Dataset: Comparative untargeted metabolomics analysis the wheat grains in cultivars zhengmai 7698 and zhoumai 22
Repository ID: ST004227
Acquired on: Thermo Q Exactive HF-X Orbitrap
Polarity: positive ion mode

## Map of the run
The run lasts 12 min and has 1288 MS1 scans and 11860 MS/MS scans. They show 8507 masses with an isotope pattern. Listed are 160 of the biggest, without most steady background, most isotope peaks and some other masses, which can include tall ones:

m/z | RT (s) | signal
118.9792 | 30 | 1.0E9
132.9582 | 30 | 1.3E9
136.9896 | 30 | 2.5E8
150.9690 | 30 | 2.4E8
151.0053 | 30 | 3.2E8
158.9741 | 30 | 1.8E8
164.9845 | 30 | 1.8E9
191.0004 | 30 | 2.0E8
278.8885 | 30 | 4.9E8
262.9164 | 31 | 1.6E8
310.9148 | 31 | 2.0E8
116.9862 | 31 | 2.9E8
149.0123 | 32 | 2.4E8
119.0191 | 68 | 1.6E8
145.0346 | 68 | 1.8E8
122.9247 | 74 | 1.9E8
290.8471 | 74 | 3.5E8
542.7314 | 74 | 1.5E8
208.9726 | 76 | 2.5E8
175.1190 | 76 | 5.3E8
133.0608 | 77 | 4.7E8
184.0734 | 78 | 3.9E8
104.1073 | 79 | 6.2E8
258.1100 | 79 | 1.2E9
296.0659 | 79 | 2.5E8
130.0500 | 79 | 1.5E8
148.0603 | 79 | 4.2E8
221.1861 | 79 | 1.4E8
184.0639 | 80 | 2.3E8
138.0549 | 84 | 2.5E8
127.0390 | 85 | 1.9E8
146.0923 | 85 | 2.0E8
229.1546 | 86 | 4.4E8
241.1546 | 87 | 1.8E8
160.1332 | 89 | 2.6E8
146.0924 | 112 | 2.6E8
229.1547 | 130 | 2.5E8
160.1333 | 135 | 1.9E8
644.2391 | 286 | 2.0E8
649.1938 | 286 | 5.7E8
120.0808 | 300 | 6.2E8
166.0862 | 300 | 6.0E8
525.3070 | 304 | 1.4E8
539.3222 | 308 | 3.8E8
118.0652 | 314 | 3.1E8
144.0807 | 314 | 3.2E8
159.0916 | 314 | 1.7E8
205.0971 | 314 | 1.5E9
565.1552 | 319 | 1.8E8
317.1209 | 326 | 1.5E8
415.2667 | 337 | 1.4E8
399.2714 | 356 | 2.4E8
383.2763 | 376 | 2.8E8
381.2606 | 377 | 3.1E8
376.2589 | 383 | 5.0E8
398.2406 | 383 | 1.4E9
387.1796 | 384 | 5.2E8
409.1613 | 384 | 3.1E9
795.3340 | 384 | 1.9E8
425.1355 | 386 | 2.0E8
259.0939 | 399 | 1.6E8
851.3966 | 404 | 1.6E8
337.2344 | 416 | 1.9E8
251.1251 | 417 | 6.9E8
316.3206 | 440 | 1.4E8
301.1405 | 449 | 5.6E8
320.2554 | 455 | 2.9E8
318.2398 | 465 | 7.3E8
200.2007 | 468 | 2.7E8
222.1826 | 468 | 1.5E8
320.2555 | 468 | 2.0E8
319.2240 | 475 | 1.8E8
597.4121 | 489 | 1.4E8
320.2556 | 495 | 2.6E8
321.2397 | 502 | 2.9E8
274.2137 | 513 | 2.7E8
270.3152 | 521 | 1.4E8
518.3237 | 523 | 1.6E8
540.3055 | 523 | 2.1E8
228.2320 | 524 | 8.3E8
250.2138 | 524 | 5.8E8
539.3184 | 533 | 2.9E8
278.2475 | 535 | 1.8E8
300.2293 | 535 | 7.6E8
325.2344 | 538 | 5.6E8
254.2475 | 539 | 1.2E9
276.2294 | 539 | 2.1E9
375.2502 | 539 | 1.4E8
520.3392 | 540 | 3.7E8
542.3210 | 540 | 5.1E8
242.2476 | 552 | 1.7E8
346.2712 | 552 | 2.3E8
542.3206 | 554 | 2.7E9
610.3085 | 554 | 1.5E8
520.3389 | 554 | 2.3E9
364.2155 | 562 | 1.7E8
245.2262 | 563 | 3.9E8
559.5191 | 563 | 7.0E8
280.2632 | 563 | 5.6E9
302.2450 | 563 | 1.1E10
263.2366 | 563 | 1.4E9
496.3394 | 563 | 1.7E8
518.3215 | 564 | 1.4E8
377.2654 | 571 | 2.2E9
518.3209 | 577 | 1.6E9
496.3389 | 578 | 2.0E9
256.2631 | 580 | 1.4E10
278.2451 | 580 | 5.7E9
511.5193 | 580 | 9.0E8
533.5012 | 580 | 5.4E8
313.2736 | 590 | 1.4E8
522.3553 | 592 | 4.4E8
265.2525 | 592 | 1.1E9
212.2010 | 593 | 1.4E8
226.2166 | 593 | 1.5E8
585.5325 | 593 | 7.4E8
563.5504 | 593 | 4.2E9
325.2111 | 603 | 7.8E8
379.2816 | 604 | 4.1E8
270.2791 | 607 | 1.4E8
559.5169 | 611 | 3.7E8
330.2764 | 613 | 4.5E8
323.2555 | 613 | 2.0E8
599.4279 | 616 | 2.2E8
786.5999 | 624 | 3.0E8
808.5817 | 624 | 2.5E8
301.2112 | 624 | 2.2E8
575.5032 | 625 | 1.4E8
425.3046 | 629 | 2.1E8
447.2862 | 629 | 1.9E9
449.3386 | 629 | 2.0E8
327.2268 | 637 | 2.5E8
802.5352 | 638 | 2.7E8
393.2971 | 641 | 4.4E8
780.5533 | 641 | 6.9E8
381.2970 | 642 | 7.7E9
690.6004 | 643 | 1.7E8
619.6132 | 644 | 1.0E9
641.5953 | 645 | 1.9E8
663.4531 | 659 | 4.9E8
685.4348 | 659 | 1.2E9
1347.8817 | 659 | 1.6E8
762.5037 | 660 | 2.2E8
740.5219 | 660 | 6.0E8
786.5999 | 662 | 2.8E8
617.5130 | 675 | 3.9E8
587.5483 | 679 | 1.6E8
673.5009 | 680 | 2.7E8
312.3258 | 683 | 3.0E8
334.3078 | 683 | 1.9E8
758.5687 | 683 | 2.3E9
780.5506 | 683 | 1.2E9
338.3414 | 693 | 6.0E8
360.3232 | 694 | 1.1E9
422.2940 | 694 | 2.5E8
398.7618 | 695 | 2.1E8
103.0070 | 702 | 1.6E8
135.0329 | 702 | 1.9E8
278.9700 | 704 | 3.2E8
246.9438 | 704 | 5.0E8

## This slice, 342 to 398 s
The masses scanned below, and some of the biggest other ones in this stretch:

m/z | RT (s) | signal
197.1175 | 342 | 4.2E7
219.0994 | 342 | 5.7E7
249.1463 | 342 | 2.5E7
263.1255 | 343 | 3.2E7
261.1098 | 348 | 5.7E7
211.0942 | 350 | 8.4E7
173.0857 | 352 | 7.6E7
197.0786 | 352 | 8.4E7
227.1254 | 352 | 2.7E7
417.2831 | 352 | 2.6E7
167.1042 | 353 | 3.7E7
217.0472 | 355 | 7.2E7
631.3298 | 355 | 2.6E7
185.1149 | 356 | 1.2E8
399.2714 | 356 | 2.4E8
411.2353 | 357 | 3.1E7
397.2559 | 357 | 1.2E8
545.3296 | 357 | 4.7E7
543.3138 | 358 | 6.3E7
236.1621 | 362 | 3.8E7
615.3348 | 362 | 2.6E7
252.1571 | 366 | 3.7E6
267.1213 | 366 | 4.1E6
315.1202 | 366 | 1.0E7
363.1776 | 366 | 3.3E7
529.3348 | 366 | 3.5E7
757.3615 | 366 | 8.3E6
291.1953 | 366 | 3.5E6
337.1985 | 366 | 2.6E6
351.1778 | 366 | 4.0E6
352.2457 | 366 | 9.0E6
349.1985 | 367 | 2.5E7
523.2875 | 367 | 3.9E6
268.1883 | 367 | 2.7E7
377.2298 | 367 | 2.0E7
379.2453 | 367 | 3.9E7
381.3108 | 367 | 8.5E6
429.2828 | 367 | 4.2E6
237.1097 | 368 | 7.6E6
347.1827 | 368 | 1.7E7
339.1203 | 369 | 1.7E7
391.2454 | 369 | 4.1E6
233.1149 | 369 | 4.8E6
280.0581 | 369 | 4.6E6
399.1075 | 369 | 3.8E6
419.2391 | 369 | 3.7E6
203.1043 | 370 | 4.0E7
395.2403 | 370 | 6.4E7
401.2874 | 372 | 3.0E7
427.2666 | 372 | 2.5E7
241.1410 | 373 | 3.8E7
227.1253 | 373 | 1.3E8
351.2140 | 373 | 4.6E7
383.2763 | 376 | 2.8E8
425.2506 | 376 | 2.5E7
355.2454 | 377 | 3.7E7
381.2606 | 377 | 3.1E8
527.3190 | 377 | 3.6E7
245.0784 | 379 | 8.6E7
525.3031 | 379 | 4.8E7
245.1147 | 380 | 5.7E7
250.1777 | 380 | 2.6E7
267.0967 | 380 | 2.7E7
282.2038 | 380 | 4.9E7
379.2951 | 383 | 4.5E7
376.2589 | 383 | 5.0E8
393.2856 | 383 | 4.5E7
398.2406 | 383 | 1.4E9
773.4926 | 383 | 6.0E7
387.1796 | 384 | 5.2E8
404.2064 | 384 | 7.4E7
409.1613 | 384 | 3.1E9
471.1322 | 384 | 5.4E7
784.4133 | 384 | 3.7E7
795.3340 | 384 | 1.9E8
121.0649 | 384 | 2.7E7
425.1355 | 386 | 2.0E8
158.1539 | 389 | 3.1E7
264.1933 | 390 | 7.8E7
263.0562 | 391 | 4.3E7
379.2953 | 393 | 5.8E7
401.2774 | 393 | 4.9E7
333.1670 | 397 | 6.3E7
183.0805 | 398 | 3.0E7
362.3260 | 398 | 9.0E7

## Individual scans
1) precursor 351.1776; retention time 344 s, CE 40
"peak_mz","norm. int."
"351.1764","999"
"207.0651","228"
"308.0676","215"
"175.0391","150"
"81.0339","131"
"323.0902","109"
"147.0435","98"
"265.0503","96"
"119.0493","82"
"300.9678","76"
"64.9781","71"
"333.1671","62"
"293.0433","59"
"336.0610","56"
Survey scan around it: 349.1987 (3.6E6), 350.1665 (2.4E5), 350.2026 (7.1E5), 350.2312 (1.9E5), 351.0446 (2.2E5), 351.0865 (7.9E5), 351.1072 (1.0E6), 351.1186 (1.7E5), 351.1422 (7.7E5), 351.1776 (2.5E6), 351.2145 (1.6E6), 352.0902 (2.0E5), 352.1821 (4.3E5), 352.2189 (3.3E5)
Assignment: Low-mass fragments fit 81.0339 C5H5O+. Formula: undetermined. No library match. The spectrum may be mixed.

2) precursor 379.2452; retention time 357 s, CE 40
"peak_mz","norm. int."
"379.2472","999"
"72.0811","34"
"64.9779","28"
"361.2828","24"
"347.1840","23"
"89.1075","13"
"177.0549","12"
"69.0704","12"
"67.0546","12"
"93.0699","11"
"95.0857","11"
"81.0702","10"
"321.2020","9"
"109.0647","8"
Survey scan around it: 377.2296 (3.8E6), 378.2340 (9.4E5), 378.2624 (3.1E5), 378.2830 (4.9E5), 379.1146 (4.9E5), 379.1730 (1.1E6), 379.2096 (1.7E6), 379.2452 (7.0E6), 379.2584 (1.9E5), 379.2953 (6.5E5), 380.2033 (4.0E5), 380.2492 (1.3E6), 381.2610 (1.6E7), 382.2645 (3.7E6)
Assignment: Low-mass fragments fit 93.0699 C7H9+, 89.1075 C4H13N2+, 72.0811 C4H10N+, 69.0704 C5H9+, 67.0546 C5H7+. Formula: undetermined. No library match.

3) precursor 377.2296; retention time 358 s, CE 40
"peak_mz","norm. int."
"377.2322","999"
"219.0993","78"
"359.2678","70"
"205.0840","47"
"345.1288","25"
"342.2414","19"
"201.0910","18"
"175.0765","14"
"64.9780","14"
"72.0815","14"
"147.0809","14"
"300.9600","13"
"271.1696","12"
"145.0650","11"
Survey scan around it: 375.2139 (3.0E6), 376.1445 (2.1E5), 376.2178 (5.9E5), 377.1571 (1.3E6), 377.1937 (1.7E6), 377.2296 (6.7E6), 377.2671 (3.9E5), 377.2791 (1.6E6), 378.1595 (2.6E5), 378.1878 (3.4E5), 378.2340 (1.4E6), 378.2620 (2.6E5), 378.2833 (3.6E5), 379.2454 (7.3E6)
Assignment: Peaks explained: 219.0993 C11H16NaO3+, 205.0840 C10H14NaO3+. C20H34NaO5+; most likely C20H34O5 as [M+Na]+. No structure assigned. (p = 0.93)

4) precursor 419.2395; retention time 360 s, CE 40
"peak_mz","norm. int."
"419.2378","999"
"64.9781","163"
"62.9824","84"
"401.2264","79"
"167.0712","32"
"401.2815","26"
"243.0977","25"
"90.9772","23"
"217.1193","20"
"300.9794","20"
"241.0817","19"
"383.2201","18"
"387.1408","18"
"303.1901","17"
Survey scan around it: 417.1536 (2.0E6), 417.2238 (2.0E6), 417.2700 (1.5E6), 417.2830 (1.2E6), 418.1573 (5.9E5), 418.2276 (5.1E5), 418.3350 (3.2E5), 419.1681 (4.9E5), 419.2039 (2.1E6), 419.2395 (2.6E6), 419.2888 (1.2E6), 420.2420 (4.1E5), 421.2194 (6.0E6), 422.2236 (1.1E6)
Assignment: Low-mass fragments fit 167.0712 C9H11O3+. Formula: undetermined. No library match. The spectrum may be mixed.

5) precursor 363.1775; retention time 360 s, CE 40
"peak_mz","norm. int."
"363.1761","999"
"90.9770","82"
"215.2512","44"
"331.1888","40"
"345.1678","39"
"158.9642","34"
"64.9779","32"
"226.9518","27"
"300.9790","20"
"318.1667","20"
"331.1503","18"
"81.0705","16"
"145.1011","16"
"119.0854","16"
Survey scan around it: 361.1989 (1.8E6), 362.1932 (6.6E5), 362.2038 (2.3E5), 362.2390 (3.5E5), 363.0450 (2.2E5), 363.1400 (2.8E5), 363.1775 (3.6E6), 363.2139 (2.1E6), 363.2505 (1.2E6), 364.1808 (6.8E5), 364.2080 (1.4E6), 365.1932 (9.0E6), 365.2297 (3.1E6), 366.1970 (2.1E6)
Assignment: Losses from the precursor: H2O to 345.1678. Low-mass fragments fit 145.1011 C11H13+, 119.0854 C9H11+, 81.0705 C6H9+. Formula: undetermined. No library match. The spectrum may be mixed.

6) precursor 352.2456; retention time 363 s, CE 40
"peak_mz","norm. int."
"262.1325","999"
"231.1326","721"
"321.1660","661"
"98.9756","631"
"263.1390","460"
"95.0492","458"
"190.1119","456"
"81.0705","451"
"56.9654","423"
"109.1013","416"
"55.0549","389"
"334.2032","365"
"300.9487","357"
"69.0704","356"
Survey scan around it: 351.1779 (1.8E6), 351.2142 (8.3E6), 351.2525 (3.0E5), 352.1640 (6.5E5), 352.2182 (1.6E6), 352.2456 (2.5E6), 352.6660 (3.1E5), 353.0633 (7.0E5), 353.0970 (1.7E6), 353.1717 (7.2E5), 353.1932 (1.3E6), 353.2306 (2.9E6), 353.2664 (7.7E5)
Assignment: Low-mass fragments fit 109.1013 C8H13+, 95.0492 C6H7O+, 81.0705 C6H9+, 69.0704 C5H9+, 55.0549 C4H7+. Formula: undetermined. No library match. The spectrum may be mixed.

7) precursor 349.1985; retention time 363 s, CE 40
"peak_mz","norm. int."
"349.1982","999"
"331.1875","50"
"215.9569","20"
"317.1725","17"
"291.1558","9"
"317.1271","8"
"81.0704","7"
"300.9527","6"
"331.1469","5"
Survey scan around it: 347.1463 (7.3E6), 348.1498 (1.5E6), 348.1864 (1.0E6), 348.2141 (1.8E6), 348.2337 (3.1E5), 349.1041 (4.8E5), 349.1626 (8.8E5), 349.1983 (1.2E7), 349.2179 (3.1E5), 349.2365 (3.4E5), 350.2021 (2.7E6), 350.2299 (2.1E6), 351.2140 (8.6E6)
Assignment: Losses from the precursor: CH4O to 317.1725. Ion formula probably C18H30NaO5+. (p = 0.53)

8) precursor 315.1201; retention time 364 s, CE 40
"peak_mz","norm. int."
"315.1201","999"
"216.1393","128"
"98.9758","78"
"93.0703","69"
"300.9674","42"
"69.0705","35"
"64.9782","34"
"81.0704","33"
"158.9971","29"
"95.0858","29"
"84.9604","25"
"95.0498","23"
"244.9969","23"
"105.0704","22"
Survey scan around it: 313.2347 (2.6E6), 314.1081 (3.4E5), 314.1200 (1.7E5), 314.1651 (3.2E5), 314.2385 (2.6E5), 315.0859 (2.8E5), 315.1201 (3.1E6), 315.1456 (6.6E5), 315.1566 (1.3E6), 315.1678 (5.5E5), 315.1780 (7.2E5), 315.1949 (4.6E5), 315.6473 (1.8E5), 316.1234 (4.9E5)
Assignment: Low-mass fragments fit 95.0858 C7H11+, 95.0498 C6H7O+, 93.0703 C7H9+, 81.0704 C6H9+, 69.0705 C5H9+. Formula: undetermined. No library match. The spectrum may be mixed.

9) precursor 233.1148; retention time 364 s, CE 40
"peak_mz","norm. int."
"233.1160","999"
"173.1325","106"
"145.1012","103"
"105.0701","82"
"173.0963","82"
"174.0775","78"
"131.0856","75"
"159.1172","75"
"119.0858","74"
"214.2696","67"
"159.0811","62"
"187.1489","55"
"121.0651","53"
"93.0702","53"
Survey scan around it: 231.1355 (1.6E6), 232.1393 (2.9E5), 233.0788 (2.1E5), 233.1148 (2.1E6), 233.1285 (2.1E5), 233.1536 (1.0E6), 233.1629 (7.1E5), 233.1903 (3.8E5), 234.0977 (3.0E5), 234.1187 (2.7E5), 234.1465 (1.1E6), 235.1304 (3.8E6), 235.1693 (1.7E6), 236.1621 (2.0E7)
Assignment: Peaks explained: 173.0963 C12H13O+, 145.1012 C11H13+, 105.0701 C8H9+. C12H18NaO3+; most likely C12H18O3 as [M+Na]+. No structure assigned. (p = 0.74) The spectrum may be mixed.

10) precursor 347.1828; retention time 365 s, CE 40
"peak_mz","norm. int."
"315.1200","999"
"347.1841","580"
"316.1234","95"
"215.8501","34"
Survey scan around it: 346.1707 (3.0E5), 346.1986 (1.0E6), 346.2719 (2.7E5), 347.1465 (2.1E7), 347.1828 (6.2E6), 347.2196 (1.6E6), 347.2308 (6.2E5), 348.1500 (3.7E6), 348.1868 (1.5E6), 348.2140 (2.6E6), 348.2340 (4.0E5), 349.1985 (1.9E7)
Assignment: Ion formula probably C18H28NaO5+. Another ion of the same compound would help confirm this. The spectrum may be mixed.

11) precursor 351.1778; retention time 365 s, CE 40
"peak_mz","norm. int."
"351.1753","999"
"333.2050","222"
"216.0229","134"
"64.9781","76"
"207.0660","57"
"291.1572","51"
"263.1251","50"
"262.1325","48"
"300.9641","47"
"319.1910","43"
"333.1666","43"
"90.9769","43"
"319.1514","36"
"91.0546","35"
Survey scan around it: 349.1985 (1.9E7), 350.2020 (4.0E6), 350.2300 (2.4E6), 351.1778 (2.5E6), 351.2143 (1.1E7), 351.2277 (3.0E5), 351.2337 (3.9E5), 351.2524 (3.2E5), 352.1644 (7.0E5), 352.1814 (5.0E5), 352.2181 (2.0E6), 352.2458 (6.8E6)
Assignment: Assigned ions: 333.1666 C17H26NaO5+, 319.1514 C16H24NaO5+, 291.1572 C15H24NaO4+, 263.1251 C13H20NaO4+. Ion formula probably C17H28NaO6+. The spectrum may be mixed.

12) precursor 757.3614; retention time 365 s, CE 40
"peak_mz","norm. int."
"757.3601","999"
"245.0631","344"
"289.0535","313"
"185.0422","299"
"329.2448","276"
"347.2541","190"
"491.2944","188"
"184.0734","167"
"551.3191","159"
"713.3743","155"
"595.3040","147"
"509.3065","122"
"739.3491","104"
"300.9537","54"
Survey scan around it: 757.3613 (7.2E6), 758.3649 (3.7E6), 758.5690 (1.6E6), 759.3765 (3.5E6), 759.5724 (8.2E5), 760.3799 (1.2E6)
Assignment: Losses from the precursor: CO2 to 713.3743. Formula: undetermined. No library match.

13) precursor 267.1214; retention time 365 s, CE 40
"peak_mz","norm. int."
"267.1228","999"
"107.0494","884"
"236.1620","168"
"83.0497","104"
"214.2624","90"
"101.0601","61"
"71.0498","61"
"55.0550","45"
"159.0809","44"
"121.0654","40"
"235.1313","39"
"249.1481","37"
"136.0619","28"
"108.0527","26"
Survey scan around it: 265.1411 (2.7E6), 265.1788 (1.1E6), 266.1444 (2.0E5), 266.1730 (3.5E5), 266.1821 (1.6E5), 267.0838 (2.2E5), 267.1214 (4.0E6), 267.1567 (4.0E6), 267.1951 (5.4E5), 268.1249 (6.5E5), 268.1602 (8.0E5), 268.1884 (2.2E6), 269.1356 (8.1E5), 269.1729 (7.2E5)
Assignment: Fragment formulas: 107.0494 C7H7O+, 101.0601 C5H9O2+, 83.0497 C5H7O+, 71.0498 C4H7O+. The ion is C14H19O5+. (p = 0.99)

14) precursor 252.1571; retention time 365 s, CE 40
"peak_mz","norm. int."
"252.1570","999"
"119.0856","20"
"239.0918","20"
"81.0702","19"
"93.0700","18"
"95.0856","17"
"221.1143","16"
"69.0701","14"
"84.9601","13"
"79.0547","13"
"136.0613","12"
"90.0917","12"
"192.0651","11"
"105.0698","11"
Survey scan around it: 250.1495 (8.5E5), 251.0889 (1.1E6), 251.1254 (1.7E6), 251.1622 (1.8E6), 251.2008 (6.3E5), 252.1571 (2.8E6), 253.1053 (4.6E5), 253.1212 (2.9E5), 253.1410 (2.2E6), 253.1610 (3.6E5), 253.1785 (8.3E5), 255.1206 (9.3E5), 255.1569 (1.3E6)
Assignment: Ion formula probably C12H23NNaO3+. Another ion of the same compound would help confirm this. (p = 0.76)

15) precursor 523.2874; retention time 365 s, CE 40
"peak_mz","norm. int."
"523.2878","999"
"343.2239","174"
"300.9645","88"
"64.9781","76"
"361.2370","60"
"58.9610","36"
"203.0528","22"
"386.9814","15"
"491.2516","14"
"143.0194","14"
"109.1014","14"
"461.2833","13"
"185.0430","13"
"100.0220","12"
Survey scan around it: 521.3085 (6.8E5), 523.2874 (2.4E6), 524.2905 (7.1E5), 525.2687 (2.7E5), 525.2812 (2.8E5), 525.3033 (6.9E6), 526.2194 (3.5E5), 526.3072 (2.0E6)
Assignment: Losses from the precursor: C6H10O5 to 361.2370, C6H12O6 to 343.2239. Ion formula probably C26H44NaO9+. This scan alone may not settle the call. (p = 0.76)

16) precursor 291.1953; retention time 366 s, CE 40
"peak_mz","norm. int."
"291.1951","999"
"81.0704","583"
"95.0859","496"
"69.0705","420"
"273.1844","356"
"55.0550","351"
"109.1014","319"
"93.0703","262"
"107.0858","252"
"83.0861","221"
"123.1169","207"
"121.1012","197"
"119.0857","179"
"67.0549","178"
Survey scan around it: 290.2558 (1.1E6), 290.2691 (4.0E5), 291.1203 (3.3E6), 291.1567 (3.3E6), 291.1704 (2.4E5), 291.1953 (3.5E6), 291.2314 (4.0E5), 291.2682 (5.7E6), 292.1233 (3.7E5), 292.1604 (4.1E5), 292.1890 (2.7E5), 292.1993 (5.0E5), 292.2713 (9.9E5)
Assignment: Peaks explained: 95.0859 C7H11+, 81.0704 C6H9+. The ion is C18H27O3+. (p = 0.99)

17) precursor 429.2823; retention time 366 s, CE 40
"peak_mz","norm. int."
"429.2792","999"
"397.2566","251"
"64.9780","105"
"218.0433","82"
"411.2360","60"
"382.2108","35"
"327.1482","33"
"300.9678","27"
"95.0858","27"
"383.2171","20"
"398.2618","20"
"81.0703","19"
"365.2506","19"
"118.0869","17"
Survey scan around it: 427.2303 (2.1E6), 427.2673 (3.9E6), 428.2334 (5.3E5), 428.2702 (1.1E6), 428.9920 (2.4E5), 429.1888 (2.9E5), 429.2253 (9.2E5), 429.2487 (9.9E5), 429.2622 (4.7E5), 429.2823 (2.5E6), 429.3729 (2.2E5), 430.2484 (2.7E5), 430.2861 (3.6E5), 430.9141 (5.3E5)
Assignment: Losses from the precursor: CH4O to 397.2566. Low-mass fragments fit 118.0869 C5H12NO2+, 95.0858 C7H11+, 81.0703 C6H9+. Formula: undetermined. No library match. The spectrum may be mixed.

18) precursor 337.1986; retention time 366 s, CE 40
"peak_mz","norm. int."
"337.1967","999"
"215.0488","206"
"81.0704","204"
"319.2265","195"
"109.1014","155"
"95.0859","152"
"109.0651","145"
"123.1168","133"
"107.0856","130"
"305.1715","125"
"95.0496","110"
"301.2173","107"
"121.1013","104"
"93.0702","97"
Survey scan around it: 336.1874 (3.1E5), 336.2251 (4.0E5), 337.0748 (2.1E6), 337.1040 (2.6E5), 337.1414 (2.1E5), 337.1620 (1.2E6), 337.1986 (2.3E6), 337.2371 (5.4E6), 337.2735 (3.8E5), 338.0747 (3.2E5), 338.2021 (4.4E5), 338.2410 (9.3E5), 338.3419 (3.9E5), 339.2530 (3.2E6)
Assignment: Low-mass fragments fit 123.1168 C9H15+, 109.1014 C8H13+, 109.0651 C7H9O+, 95.0859 C7H11+, 81.0704 C6H9+. Formula: undetermined. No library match. The spectrum may be mixed.

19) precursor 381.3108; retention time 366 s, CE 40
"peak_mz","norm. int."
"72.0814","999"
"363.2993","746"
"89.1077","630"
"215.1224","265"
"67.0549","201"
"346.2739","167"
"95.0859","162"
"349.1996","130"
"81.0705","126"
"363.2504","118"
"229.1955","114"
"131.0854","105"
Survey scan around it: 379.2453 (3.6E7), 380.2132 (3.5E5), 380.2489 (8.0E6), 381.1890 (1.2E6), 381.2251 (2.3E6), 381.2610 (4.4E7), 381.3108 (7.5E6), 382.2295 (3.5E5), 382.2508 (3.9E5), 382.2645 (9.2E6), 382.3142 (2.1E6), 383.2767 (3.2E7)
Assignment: C22H41N2O3+; most likely C22H40N2O3 as [M+H]+. No structure assigned. (p = 0.79) The spectrum may be mixed.
Structure candidates for C22H40N2O3 [M+H]+, most likely first:
  CCCCCC(O)C=CC1CCC(=O)C1CCCCC(=O)NCCCCN (in silico) 11%
  none of these 89%

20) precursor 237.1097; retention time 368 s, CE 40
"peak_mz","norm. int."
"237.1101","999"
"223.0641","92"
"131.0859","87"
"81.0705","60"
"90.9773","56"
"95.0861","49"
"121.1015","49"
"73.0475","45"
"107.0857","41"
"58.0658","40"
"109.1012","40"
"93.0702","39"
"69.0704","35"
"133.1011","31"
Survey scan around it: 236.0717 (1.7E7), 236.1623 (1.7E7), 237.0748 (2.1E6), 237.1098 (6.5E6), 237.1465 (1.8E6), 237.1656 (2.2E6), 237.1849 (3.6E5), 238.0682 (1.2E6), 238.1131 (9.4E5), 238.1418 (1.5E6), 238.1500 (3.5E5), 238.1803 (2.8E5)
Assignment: Assigned product ions: 131.0859 C10H11+, 121.1015 C9H13+, 95.0861 C7H11+, 81.0705 C6H9+. C11H18NaO4+; most likely C11H18O4 as [M+Na]+. No structure assigned. (p = 0.87) The spectrum may be mixed.

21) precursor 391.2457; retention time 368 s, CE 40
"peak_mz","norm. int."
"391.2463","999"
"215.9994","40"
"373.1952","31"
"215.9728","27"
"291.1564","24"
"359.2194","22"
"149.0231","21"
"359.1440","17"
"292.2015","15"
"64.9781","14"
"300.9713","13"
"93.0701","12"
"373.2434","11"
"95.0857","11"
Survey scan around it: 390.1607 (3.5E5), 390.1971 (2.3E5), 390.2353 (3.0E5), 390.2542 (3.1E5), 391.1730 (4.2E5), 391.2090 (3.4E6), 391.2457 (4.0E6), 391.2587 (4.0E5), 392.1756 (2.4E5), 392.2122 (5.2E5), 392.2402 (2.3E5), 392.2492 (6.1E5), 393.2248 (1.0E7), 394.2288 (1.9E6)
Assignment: Losses from the precursor: CH4O to 359.2194. Low-mass fragments fit 95.0857 C7H11+, 93.0701 C7H9+. Formula: undetermined. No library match. The spectrum may be mixed.

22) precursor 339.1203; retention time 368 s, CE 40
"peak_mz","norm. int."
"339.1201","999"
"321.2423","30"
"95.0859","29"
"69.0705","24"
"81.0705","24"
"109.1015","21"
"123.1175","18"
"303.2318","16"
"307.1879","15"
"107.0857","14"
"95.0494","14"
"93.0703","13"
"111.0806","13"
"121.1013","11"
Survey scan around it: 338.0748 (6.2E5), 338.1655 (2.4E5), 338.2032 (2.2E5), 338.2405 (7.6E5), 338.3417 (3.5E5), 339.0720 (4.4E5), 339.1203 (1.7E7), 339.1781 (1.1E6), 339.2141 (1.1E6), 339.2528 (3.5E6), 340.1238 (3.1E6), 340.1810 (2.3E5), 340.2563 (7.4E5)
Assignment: Fragments: 123.1175 C9H15+, 109.1015 C8H13+, 107.0857 C8H11+, 95.0859 C7H11+, 81.0705 C6H9+, 69.0705 C5H9+. C18H20NaO5+; most likely C18H20O5 as [M+Na]+. No structure assigned. (p = 0.80)

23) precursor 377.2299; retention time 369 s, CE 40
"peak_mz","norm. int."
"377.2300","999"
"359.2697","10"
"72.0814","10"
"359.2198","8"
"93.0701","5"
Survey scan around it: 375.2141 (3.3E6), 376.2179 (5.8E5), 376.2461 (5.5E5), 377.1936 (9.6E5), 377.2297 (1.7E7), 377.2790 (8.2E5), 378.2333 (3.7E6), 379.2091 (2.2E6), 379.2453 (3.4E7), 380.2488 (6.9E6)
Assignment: Losses from the precursor: H2O to 359.2198. Ion formula probably C20H34NaO5+.

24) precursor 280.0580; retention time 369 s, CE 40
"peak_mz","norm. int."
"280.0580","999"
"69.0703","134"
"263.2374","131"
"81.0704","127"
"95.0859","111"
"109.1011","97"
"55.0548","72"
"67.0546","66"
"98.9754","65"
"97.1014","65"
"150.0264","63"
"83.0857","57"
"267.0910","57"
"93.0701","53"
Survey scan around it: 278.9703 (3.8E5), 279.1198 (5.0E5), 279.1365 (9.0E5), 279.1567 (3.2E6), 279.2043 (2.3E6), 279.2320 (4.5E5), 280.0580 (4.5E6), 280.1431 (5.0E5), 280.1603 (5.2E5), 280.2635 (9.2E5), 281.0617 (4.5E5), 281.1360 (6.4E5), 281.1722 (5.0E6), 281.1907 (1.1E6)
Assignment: Low-mass fragments fit 95.0859 C7H11+, 81.0704 C6H9+, 69.0703 C5H9+, 67.0546 C5H7+, 55.0548 C4H7+. Formula: undetermined. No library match.

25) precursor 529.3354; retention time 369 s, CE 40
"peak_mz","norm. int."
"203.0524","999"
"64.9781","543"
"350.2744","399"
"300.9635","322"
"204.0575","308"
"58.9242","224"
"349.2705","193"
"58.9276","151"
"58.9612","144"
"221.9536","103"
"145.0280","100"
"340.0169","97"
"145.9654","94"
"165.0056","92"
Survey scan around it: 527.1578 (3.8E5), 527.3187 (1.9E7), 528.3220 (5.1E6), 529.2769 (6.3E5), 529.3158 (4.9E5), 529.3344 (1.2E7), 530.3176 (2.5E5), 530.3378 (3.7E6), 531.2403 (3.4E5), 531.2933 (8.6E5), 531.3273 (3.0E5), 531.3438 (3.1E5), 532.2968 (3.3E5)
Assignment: Ion formula probably C26H50NaO9+. This scan alone may not settle the call. Much of the strong signal is not assigned to this ion.

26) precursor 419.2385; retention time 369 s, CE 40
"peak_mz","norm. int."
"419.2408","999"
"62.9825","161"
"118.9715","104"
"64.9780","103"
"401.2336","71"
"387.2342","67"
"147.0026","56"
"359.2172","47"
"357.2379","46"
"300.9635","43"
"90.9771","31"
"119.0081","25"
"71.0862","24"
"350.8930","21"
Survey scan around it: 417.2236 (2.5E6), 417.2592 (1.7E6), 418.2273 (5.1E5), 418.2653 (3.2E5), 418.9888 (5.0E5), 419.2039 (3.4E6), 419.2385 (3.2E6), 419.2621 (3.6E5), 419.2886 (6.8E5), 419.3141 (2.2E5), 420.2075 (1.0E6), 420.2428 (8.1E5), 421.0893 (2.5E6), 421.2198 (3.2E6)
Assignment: Low-mass fragments fit 71.0862 C5H11+. Formula: undetermined. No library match. The spectrum may be mixed.

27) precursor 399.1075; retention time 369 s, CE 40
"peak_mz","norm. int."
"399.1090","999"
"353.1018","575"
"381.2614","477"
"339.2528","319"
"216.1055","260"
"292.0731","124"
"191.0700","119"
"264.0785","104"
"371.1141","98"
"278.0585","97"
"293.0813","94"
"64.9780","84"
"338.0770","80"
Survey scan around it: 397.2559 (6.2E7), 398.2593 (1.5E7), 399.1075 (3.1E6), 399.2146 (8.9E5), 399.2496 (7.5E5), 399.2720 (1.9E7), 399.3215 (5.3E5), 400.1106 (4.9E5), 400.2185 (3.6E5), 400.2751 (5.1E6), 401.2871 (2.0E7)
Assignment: Losses from the precursor: CH2O2 to 353.1018. Assigned product ions: 371.1141 C20H19O7+, 353.1018 C20H17O6+, 191.0700 C11H11O3+. C21H19O8+; most likely C21H18O8 as [M+H]+. No structure assigned. The spectrum may be mixed.

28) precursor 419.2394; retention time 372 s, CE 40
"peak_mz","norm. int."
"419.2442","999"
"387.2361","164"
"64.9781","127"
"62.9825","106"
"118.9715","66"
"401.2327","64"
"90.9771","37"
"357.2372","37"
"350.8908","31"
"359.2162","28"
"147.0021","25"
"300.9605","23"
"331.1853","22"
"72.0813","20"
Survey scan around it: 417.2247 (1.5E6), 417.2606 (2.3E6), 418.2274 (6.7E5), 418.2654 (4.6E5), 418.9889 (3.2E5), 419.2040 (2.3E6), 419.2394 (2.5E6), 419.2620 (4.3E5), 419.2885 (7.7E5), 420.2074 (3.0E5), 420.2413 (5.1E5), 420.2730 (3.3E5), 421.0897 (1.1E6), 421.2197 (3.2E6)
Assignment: Low-mass fragments fit 72.0813 C4H10N+. Formula: undetermined. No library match. The spectrum may be mixed.

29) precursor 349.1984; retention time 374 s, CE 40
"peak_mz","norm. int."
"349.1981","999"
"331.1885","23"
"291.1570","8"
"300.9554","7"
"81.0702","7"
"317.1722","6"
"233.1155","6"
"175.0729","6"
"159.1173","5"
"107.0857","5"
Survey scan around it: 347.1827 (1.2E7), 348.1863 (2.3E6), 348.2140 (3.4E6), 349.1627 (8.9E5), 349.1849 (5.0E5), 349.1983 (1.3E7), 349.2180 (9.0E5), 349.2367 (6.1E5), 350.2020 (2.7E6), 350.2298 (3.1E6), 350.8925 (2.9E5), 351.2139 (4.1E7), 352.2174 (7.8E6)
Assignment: Losses from the precursor: H2O to 331.1885, CH4O to 317.1722. Fragments: 331.1885 C18H28NaO4+, 291.1570 C15H24NaO4+. Ion formula probably C18H30NaO5+. (p = 0.74)

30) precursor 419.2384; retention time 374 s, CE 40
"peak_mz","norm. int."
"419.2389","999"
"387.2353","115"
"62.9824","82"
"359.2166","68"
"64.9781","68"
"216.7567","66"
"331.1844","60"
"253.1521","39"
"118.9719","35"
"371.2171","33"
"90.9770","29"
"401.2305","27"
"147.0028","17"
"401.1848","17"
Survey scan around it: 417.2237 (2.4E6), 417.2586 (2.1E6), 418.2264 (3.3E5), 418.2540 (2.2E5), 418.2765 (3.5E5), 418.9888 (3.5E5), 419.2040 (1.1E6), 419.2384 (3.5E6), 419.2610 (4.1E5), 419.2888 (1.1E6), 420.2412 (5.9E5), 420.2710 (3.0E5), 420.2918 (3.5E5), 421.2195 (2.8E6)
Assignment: Formula: undetermined. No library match.

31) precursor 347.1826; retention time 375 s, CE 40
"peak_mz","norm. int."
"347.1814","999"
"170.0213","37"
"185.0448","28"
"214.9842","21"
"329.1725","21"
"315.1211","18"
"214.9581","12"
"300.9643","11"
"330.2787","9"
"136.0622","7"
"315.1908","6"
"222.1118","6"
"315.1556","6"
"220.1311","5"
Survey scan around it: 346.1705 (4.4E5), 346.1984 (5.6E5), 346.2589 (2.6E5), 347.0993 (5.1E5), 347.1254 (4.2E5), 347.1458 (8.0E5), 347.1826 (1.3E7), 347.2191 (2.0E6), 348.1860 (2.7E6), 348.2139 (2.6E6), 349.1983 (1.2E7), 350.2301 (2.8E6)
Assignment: Losses from the precursor: H2O to 329.1725. Low-mass fragments fit 136.0622 C5H6N5+. Formula: undetermined. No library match.

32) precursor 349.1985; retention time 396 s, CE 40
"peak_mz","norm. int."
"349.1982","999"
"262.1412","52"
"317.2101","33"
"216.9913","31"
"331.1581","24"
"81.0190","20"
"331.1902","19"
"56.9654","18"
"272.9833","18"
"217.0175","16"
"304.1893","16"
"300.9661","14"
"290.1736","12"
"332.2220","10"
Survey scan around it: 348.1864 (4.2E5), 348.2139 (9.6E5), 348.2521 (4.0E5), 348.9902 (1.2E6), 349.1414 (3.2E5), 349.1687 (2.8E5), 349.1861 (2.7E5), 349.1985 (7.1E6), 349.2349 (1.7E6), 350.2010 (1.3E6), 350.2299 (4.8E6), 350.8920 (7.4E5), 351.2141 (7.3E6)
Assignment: Ion formula probably C18H30NaO5+. This scan alone may not settle the call.

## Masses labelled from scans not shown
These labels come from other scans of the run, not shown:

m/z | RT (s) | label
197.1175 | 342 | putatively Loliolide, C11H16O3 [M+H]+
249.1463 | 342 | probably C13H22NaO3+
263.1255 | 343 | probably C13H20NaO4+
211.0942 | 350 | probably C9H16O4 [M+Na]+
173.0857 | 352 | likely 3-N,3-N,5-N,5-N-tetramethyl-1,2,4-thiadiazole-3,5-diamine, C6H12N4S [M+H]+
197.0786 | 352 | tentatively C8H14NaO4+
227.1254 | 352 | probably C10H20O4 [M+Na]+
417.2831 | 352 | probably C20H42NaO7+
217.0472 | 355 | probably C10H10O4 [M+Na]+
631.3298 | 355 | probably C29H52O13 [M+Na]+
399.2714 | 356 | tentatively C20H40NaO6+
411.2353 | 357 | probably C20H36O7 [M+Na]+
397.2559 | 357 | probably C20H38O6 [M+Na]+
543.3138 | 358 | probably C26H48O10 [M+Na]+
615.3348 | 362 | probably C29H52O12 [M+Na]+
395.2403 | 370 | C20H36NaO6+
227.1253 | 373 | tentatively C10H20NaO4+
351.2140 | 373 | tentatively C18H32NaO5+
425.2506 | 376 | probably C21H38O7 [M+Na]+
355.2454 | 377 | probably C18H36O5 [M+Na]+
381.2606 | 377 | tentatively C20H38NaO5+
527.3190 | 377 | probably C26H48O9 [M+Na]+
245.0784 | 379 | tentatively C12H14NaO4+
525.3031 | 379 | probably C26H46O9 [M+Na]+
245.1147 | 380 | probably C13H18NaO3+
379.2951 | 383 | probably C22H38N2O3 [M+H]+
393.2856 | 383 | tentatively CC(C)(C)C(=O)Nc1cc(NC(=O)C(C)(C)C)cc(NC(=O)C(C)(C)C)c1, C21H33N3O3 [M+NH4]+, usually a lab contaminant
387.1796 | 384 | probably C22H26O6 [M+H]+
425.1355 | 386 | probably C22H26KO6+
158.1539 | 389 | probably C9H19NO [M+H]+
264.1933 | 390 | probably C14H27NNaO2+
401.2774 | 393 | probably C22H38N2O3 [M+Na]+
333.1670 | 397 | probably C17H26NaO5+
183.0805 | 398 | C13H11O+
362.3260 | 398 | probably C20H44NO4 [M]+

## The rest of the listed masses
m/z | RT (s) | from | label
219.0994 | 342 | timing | probably [M+Na]+ of the molecule that gives 197.1175 (putatively Loliolide)
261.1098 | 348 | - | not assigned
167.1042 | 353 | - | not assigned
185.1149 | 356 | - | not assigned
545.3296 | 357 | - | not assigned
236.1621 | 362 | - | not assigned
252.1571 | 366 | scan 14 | tentatively C12H23NNaO3+
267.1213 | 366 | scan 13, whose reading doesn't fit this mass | not assigned
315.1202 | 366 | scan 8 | not assigned
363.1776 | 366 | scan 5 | not assigned
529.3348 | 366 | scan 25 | tentatively C26H50NaO9+ (the spectrum may be mixed)
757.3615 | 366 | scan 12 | not assigned
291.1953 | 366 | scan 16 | C18H27O3+
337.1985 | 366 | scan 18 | not assigned
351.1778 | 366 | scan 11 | tentatively C17H28NaO6+ (the spectrum may be mixed)
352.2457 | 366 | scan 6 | not assigned
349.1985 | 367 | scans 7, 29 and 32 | tentatively C18H30NaO5+
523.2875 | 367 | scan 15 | tentatively C26H44NaO9+
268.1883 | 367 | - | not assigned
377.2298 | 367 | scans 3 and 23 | probably C20H34O5 [M+Na]+
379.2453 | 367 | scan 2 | not assigned
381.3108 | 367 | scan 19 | probably C22H40N2O3 [M+H]+ (the spectrum may be mixed)
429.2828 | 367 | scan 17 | not assigned
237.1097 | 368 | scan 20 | probably C11H18O4 [M+Na]+ (the spectrum may be mixed)
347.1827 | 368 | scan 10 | tentatively C18H28NaO5+ (the spectrum may be mixed)
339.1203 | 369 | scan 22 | probably C18H20O5 [M+Na]+
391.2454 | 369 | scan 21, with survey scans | probably an isotope peak of 389.2509
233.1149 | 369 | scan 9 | probably C12H18O3 [M+Na]+ (the spectrum may be mixed)
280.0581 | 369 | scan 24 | not assigned
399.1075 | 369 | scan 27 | probably C21H18O8 [M+H]+ (the spectrum may be mixed)
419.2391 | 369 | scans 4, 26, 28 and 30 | not assigned
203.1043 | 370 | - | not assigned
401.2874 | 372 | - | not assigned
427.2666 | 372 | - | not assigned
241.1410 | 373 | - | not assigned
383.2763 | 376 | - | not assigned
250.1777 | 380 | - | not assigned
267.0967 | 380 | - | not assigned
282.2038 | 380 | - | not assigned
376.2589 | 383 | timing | probably [M+H]+ of the molecule that gives 393.2856 (C21H33N3O3), usually a lab contaminant
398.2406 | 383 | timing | probably [M+Na]+ of the molecule that gives 393.2856 (C21H33N3O3), usually a lab contaminant
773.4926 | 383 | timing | probably [2M+Na]+ of the molecule that gives 393.2856 (C21H33N3O3), usually a lab contaminant
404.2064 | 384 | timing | probably [M+NH4]+ of the molecule that gives 387.1796 (C22H26O6)
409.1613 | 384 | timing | probably [M+Na]+ of the molecule that gives 387.1796 (C22H26O6)
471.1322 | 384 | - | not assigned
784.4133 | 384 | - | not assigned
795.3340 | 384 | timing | probably [2M+Na]+ of the molecule that gives 387.1796 (C22H26O6)
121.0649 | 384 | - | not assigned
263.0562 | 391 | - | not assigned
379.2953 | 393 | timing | probably [M+H]+ of the molecule that gives 401.2774 (C22H38N2O3)

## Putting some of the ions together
- At 342 s, 2 masses probably come from one molecule, putatively Loliolide (C11H16O3): 197.1175 [M+H]+ and 219.0994 [M+Na]+.
- At 383 s, 4 masses probably come from one molecule, tentatively CC(C)(C)C(=O)Nc1cc(NC(=O)C(C)(C)C)cc(NC(=O)C(C)(C)C)c1 (C21H33N3O3), usually a lab contaminant: 393.2856 [M+NH4]+, 376.2589 [M+H]+, 398.2406 [M+Na]+ and 773.4926 [2M+Na]+.
- At 384 s, 4 masses probably come from one molecule, C22H26O6: 387.1796 [M+H]+, 409.1613 [M+Na]+, 404.2064 [M+NH4]+ and 795.3340 [2M+Na]+.
- At 393 s, 2 masses probably come from one molecule, C22H38N2O3: 401.2774 [M+Na]+ and 379.2953 [M+H]+.